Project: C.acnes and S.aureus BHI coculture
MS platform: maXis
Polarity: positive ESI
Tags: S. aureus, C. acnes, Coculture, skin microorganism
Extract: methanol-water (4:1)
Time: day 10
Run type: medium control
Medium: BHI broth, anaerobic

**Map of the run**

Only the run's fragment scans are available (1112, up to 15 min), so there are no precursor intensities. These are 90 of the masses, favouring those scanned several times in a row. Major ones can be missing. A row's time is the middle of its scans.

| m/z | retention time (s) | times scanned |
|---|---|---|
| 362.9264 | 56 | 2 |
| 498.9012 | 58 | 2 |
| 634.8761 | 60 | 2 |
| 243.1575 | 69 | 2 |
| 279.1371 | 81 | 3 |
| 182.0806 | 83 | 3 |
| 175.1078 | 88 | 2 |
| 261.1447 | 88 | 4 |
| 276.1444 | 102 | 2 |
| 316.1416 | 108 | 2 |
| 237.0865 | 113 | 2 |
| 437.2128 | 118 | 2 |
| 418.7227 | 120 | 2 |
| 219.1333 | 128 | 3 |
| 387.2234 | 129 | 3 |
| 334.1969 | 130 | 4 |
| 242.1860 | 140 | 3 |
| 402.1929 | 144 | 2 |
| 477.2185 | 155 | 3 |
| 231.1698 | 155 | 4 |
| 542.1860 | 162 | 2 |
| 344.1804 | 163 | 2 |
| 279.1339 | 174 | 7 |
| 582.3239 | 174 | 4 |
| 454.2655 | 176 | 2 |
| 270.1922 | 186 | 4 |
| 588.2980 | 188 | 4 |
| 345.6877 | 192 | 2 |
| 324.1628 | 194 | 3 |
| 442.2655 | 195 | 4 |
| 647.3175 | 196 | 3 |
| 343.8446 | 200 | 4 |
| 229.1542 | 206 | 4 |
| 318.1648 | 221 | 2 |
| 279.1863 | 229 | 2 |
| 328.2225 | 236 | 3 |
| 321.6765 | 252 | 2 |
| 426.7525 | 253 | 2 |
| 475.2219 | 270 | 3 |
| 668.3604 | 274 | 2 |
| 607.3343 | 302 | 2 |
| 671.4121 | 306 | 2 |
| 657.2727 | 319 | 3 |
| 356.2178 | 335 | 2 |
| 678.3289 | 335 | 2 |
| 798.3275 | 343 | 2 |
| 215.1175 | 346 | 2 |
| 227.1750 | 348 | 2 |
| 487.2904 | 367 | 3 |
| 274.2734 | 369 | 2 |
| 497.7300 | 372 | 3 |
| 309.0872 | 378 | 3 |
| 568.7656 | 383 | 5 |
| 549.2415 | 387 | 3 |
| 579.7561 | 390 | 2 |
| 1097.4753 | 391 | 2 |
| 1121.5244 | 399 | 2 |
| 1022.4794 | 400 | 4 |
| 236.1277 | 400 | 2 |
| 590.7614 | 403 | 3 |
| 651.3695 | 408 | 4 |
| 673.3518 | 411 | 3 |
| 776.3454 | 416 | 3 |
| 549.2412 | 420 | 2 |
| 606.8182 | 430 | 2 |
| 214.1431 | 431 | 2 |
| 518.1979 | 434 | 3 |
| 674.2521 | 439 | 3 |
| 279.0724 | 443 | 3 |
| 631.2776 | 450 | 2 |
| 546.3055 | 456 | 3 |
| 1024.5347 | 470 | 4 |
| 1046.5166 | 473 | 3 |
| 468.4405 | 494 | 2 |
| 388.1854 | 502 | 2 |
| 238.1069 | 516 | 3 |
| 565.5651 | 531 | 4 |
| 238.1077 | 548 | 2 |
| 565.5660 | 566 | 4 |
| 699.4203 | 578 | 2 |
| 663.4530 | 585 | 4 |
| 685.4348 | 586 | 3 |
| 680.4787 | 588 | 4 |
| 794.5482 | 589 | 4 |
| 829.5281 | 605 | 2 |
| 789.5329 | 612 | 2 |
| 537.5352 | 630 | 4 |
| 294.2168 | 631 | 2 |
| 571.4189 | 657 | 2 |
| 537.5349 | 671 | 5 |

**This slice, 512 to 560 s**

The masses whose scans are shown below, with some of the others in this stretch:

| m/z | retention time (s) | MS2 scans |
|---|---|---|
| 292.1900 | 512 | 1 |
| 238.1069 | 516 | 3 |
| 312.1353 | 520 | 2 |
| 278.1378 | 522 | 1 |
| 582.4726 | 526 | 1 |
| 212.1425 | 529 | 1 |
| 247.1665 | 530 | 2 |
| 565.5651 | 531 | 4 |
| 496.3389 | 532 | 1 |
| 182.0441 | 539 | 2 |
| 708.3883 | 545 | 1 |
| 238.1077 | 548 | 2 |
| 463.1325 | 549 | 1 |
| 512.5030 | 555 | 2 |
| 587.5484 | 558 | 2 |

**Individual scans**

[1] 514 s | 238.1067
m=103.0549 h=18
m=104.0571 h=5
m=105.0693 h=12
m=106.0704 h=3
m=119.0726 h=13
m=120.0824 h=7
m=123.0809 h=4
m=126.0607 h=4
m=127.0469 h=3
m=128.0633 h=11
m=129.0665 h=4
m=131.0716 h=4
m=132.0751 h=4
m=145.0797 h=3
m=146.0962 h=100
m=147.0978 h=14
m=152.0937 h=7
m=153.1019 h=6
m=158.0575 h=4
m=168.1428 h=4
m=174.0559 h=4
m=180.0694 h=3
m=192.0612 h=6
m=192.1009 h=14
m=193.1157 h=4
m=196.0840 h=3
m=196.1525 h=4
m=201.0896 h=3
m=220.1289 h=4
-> Tentatively 1-carboxyethylphenylalanine, CC(NC(Cc1ccccc1)C(=O)O)C(=O)O or a related isomer (C12H15NO4, [M+H]+). Class: Carboxylic acids and derivatives. This scan alone may not settle the call.
Peaks: 105.0693 = C8H9+; 119.0726 = C8H9N+•; 146.0962 = C10H12N+; 192.1009 = C11H14NO2+
Possible structures for C12H15NO4 [M+H]+ (probability): 1-carboxyethylphenylalanine, CC(NC(Cc1ccccc1)C(=O)O)C(=O)O, p=25%; other, p=75%

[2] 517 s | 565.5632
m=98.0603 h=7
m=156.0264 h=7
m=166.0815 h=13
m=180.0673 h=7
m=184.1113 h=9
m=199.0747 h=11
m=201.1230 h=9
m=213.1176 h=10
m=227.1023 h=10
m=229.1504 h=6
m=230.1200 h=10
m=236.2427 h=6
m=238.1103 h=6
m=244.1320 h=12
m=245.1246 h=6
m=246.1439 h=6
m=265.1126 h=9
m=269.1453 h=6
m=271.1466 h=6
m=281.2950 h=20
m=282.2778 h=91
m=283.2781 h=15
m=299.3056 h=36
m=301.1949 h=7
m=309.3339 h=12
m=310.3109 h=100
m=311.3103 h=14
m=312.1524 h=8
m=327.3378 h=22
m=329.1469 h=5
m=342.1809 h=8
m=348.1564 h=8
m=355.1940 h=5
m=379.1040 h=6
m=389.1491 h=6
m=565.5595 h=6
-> The ion is C36H73N2O2+. This scan alone may not settle the call.

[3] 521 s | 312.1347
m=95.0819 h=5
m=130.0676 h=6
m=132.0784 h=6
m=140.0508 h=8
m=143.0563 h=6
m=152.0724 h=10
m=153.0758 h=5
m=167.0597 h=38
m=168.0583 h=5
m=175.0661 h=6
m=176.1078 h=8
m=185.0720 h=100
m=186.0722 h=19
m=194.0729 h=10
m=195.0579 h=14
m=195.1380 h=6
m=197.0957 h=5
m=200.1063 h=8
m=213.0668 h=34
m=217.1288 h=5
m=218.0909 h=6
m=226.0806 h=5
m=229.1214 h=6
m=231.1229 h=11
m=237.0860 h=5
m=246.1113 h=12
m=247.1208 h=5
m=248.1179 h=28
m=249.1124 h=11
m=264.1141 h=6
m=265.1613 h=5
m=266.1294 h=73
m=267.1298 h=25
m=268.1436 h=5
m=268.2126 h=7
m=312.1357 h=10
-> The ion is C17H18N3O3+. This scan alone may not settle the call.

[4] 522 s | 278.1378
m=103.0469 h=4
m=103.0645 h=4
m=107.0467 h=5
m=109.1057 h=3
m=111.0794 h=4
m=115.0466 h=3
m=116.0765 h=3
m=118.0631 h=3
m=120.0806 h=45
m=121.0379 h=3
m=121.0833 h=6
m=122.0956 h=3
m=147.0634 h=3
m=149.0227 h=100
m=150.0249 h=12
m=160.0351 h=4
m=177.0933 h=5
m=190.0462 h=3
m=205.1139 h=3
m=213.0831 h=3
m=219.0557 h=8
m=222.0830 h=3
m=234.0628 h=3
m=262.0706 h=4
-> Likely formula C15H19NO4 ([M+H]+, ion C15H20NO4+). This scan alone may not settle the call.
Peaks: 120.0806 = C8H10N+; 149.0227 = C8H5O3+

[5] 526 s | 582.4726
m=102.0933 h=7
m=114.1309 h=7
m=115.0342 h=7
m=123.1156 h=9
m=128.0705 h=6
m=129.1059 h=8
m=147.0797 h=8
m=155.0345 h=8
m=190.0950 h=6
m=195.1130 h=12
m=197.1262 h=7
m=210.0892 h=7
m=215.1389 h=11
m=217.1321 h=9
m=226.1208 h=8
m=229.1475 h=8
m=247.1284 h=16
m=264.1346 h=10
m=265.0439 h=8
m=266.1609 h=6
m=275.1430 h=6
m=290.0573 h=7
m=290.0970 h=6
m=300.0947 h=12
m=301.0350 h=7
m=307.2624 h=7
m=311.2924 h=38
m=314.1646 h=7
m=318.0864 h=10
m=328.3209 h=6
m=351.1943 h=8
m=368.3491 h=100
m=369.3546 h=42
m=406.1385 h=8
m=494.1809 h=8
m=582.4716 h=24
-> Best ion formula, uncertain: C34H64NO6+.
Peaks: 123.1156 = C9H15+; 128.0705 = C6H10NO2+; 147.0797 = C10H11O+; 226.1208 = C15H16NO+; 307.2624 = C20H35O2+; 311.2924 = C20H39O2+; 328.3209 = C20H42NO2+; 368.3491 = C23H46NO2+; 582.4716 = C34H64NO6+ (precursor)

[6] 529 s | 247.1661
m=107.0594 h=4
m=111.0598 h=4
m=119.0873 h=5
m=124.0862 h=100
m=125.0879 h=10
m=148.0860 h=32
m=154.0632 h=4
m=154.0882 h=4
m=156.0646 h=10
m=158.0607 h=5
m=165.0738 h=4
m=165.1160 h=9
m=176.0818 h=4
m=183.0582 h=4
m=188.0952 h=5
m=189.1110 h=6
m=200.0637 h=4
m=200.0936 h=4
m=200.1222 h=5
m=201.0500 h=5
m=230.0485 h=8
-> Best ion formula, uncertain: C12H19N6+. Another ion of the same compound would help confirm this.
Peaks: 107.0594 = C6H7N2+; 124.0862 = C6H10N3+; 148.0860 = C8H10N3+

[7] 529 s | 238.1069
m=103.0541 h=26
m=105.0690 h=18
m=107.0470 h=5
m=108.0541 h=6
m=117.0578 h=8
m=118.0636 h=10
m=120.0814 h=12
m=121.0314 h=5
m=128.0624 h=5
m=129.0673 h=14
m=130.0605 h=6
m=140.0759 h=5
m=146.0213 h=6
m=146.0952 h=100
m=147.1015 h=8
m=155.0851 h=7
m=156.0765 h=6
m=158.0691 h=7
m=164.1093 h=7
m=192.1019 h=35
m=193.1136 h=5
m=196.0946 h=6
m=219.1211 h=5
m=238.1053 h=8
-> Likely formula C12H15NO4 ([M+H]+, ion C12H16NO4+). Class: Carboxylic acids and derivatives. This scan alone may not settle the call.
Peaks: 103.0541 = C8H7+; 105.0690 = C8H9+; 146.0952 = C10H12N+; 192.1019 = C11H14NO2+; 238.1053 = C12H16NO4+ (precursor)
Possible structures for C12H15NO4 [M+H]+ (probability): 1-carboxyethylphenylalanine, CC(NC(Cc1ccccc1)C(=O)O)C(=O)O, p=27%; other, p=73%

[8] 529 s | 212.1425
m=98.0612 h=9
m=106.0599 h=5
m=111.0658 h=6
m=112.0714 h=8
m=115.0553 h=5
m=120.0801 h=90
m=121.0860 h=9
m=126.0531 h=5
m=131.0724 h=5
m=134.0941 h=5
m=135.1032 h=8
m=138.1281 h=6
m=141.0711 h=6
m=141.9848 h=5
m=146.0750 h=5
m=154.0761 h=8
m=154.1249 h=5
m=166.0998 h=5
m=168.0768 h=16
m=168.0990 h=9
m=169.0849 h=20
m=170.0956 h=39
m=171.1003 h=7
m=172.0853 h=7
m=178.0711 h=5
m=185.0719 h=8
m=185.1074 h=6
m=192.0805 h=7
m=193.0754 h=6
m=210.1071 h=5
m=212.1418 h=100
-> [M+H]+ of C15H17N; best candidate, uncertain: N-phenyl-4-propan-2-ylaniline, CC(C)c1ccc(Nc2ccccc2)cc1. Class: Benzene and substituted derivatives. This scan alone may not settle the call.
Peaks: 120.0801 = C8H10N+; 170.0956 = C12H12N+; 212.1418 = C15H18N+ (precursor)
Possible structures for C15H17N [M+H]+ (probability): N-phenyl-4-propan-2-ylaniline, CC(C)c1ccc(Nc2ccccc2)cc1, p=51%; other, p=49%

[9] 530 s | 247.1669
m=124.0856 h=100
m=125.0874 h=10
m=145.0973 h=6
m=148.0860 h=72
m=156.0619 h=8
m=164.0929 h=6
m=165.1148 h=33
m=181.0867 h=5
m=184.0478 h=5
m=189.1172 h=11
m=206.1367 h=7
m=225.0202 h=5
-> Best ion formula, uncertain: C12H19N6+. Another ion of the same compound would help confirm this.
Peaks: 124.0856 = C6H10N3+; 148.0860 = C8H10N3+; 164.0929 = C7H10N5+

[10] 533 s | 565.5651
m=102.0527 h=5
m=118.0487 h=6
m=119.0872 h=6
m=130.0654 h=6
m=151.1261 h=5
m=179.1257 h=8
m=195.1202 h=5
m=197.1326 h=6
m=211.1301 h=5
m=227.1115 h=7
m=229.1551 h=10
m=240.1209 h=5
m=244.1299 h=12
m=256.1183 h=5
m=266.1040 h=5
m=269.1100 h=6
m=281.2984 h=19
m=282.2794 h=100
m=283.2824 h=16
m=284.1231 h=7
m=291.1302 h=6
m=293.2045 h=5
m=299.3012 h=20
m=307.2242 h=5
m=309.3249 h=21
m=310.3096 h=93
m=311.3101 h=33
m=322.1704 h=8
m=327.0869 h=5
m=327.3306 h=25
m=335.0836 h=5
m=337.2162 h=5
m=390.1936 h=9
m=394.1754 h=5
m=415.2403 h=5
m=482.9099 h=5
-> The ion is C36H73N2O2+. This scan alone may not settle the call.

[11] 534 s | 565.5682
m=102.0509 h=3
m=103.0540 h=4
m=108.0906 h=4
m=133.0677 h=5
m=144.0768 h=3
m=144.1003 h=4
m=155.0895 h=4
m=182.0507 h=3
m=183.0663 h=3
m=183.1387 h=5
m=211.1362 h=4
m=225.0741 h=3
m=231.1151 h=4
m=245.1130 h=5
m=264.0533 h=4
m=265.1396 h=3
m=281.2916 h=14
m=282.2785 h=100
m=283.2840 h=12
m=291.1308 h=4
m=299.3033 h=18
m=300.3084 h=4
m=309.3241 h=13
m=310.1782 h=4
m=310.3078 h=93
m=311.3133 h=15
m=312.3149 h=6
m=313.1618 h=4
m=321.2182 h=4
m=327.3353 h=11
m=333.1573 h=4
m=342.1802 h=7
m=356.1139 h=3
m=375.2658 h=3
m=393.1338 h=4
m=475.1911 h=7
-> Tentatively N-[2-(hexadecanoylamino)ethyl]octadecanamide, CCCCCCCCCCCCCCCCCC(=O)NCCNC(=O)CCCCCCCCCCCCCCC or a related isomer (C36H72N2O2, [M+H]+). Class: Fatty Acyls.
Peaks: 103.0540 = C8H7+; 282.2785 = C18H36NO+; 299.3033 = C18H39N2O+; 309.3241 = C20H41N2+; 310.3078 = C20H40NO+; 327.3353 = C20H43N2O+
Possible structures for C36H72N2O2 [M+H]+ (probability): N-[2-(hexadecanoylamino)ethyl]octadecanamide, CCCCCCCCCCCCCCCCCC(=O)NCCNC(=O)CCCCCCCCCCCCCCC, p=45%; other, p=55%

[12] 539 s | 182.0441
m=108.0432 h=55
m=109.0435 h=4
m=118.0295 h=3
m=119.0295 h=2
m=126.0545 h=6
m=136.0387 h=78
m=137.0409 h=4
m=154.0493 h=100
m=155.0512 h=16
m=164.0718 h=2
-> Likely formula C8H7NO4 ([M+H]+, ion C8H8NO4+).
Peaks: 108.0432 = C6H6NO+; 126.0545 = C6H8NO2+; 136.0387 = C7H6NO2+; 154.0493 = C7H8NO3+

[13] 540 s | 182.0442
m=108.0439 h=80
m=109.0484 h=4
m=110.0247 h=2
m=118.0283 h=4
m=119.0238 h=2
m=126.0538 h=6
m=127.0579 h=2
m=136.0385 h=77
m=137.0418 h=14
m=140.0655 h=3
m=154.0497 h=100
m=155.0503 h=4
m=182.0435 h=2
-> Likely formula C8H7NO4 ([M+H]+, ion C8H8NO4+).
Peaks: 108.0439 = C6H6NO+; 118.0283 = C7H4NO+; 126.0538 = C6H8NO2+; 136.0385 = C7H6NO2+; 154.0497 = C7H8NO3+; 182.0435 = C8H8NO4+ (precursor)

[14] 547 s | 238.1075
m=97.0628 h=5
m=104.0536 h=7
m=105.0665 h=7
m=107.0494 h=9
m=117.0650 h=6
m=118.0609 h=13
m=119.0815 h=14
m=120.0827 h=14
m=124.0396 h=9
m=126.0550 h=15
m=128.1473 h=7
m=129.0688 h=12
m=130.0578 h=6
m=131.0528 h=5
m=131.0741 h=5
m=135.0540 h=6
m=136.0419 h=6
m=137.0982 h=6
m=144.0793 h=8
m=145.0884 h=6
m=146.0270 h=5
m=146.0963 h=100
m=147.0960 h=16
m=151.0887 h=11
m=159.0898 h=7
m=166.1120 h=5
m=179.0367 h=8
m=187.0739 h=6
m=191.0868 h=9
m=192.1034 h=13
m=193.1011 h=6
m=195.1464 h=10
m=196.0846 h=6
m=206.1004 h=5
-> Best ion formula, uncertain: C12H16NO4+.
Peaks: 107.0494 = C7H7O+; 124.0396 = C6H6NO2+; 126.0550 = C6H8NO2+; 129.0688 = C10H9+; 144.0793 = C10H10N+; 146.0963 = C10H12N+

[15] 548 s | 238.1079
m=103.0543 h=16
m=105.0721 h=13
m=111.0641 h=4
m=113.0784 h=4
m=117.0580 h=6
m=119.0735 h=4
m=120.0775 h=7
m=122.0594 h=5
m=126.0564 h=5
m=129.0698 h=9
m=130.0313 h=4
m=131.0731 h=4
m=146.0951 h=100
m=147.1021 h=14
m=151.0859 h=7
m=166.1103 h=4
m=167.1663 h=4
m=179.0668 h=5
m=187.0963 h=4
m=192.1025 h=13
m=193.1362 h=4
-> Likely formula C12H15NO4 ([M+H]+, ion C12H16NO4+). Class: Carboxylic acids and derivatives. This scan alone may not settle the call.
Peaks: 103.0543 = C8H7+; 122.0594 = C7H8NO+; 129.0698 = C10H9+; 146.0951 = C10H12N+
Possible structures for C12H15NO4 [M+H]+ (probability): 1-carboxyethylphenylalanine, CC(NC(Cc1ccccc1)C(=O)O)C(=O)O, p=27%; other, p=73%

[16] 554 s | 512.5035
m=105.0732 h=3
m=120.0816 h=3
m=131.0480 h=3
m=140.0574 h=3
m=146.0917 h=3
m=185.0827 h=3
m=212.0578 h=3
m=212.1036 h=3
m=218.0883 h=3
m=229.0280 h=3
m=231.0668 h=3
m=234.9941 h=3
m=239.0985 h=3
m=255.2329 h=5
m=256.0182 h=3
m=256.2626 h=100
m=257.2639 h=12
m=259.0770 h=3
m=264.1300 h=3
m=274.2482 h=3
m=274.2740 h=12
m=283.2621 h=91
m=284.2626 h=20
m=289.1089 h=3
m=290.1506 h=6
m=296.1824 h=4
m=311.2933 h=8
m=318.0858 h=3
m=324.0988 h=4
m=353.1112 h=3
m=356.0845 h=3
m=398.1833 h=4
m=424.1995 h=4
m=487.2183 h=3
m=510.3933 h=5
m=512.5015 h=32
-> The ion is C32H66NO3+. This scan alone may not settle the call.
Peaks: 256.2626 = C16H34NO+; 274.2740 = C16H36NO2+; 283.2621 = C18H35O2+; 311.2933 = C20H39O2+; 512.5015 = C32H66NO3+ (precursor)
Possible structures for C32H65NO3 [M+H]+ (probability): 2-[dodecyl(2-hydroxyethyl)amino]ethyl hexadecanoate, CCCCCCCCCCCCCCCC(=O)OCCN(CCO)CCCCCCCCCCCC, p=10%; other, p=90%

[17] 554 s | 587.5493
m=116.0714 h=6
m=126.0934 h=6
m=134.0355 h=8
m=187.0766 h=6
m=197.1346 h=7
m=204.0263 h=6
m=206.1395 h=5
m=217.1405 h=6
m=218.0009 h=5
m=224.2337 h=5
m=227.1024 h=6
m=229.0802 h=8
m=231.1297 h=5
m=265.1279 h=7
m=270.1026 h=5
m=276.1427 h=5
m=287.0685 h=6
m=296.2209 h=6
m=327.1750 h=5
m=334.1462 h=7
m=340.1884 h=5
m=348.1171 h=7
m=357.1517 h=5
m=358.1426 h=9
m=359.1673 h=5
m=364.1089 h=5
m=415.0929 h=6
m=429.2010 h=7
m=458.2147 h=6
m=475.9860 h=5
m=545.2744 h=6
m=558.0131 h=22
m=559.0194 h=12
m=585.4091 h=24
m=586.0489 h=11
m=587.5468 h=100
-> Best ion formula, uncertain: C36H72N2NaO2+. Another ion of the same compound would help confirm this.

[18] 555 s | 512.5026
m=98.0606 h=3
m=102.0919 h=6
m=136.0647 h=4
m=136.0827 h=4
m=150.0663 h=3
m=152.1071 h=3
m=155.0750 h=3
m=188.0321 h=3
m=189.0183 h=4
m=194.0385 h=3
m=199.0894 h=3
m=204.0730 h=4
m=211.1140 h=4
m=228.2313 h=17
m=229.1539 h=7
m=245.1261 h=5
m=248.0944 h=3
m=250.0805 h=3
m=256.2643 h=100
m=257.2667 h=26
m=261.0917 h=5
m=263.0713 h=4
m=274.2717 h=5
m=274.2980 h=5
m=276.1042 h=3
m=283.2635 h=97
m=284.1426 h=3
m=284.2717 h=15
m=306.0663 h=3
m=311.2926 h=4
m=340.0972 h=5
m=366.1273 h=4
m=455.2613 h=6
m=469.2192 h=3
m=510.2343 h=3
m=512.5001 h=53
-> The ion is C32H66NO3+. This scan alone may not settle the call.

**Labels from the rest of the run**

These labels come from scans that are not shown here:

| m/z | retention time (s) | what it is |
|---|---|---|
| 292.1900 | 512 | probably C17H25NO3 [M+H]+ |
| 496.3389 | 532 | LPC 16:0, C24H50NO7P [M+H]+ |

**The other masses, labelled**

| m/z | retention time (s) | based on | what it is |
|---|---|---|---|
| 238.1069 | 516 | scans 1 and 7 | tentatively 1-carboxyethylphenylalanine or an isomer, C12H15NO4 [M+H]+ |
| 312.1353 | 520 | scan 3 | probably C17H18N3O3+ |
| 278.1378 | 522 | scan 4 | probably C15H19NO4 [M+H]+ |
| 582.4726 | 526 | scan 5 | tentatively C34H64NO6+ |
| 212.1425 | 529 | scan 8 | tentatively N-phenyl-4-propan-2-ylaniline, C15H17N [M+H]+, usually a lab contaminant |
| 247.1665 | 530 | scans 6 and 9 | tentatively C12H19N6+ |
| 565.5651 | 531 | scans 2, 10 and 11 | tentatively N-[2-(hexadecanoylamino)ethyl]octadecanamide or an isomer, C36H72N2O2 [M+H]+, usually a lab contaminant |
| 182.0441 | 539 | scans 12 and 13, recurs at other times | probably C8H7NO4 [M+H]+ (perhaps background, or a peak's tail) |
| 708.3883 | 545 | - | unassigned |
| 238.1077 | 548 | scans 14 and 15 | probably C12H15NO4 [M+H]+ |
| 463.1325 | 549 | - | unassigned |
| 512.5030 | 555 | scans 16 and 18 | probably C32H66NO3+ |
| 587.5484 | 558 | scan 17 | tentatively C36H72N2NaO2+ |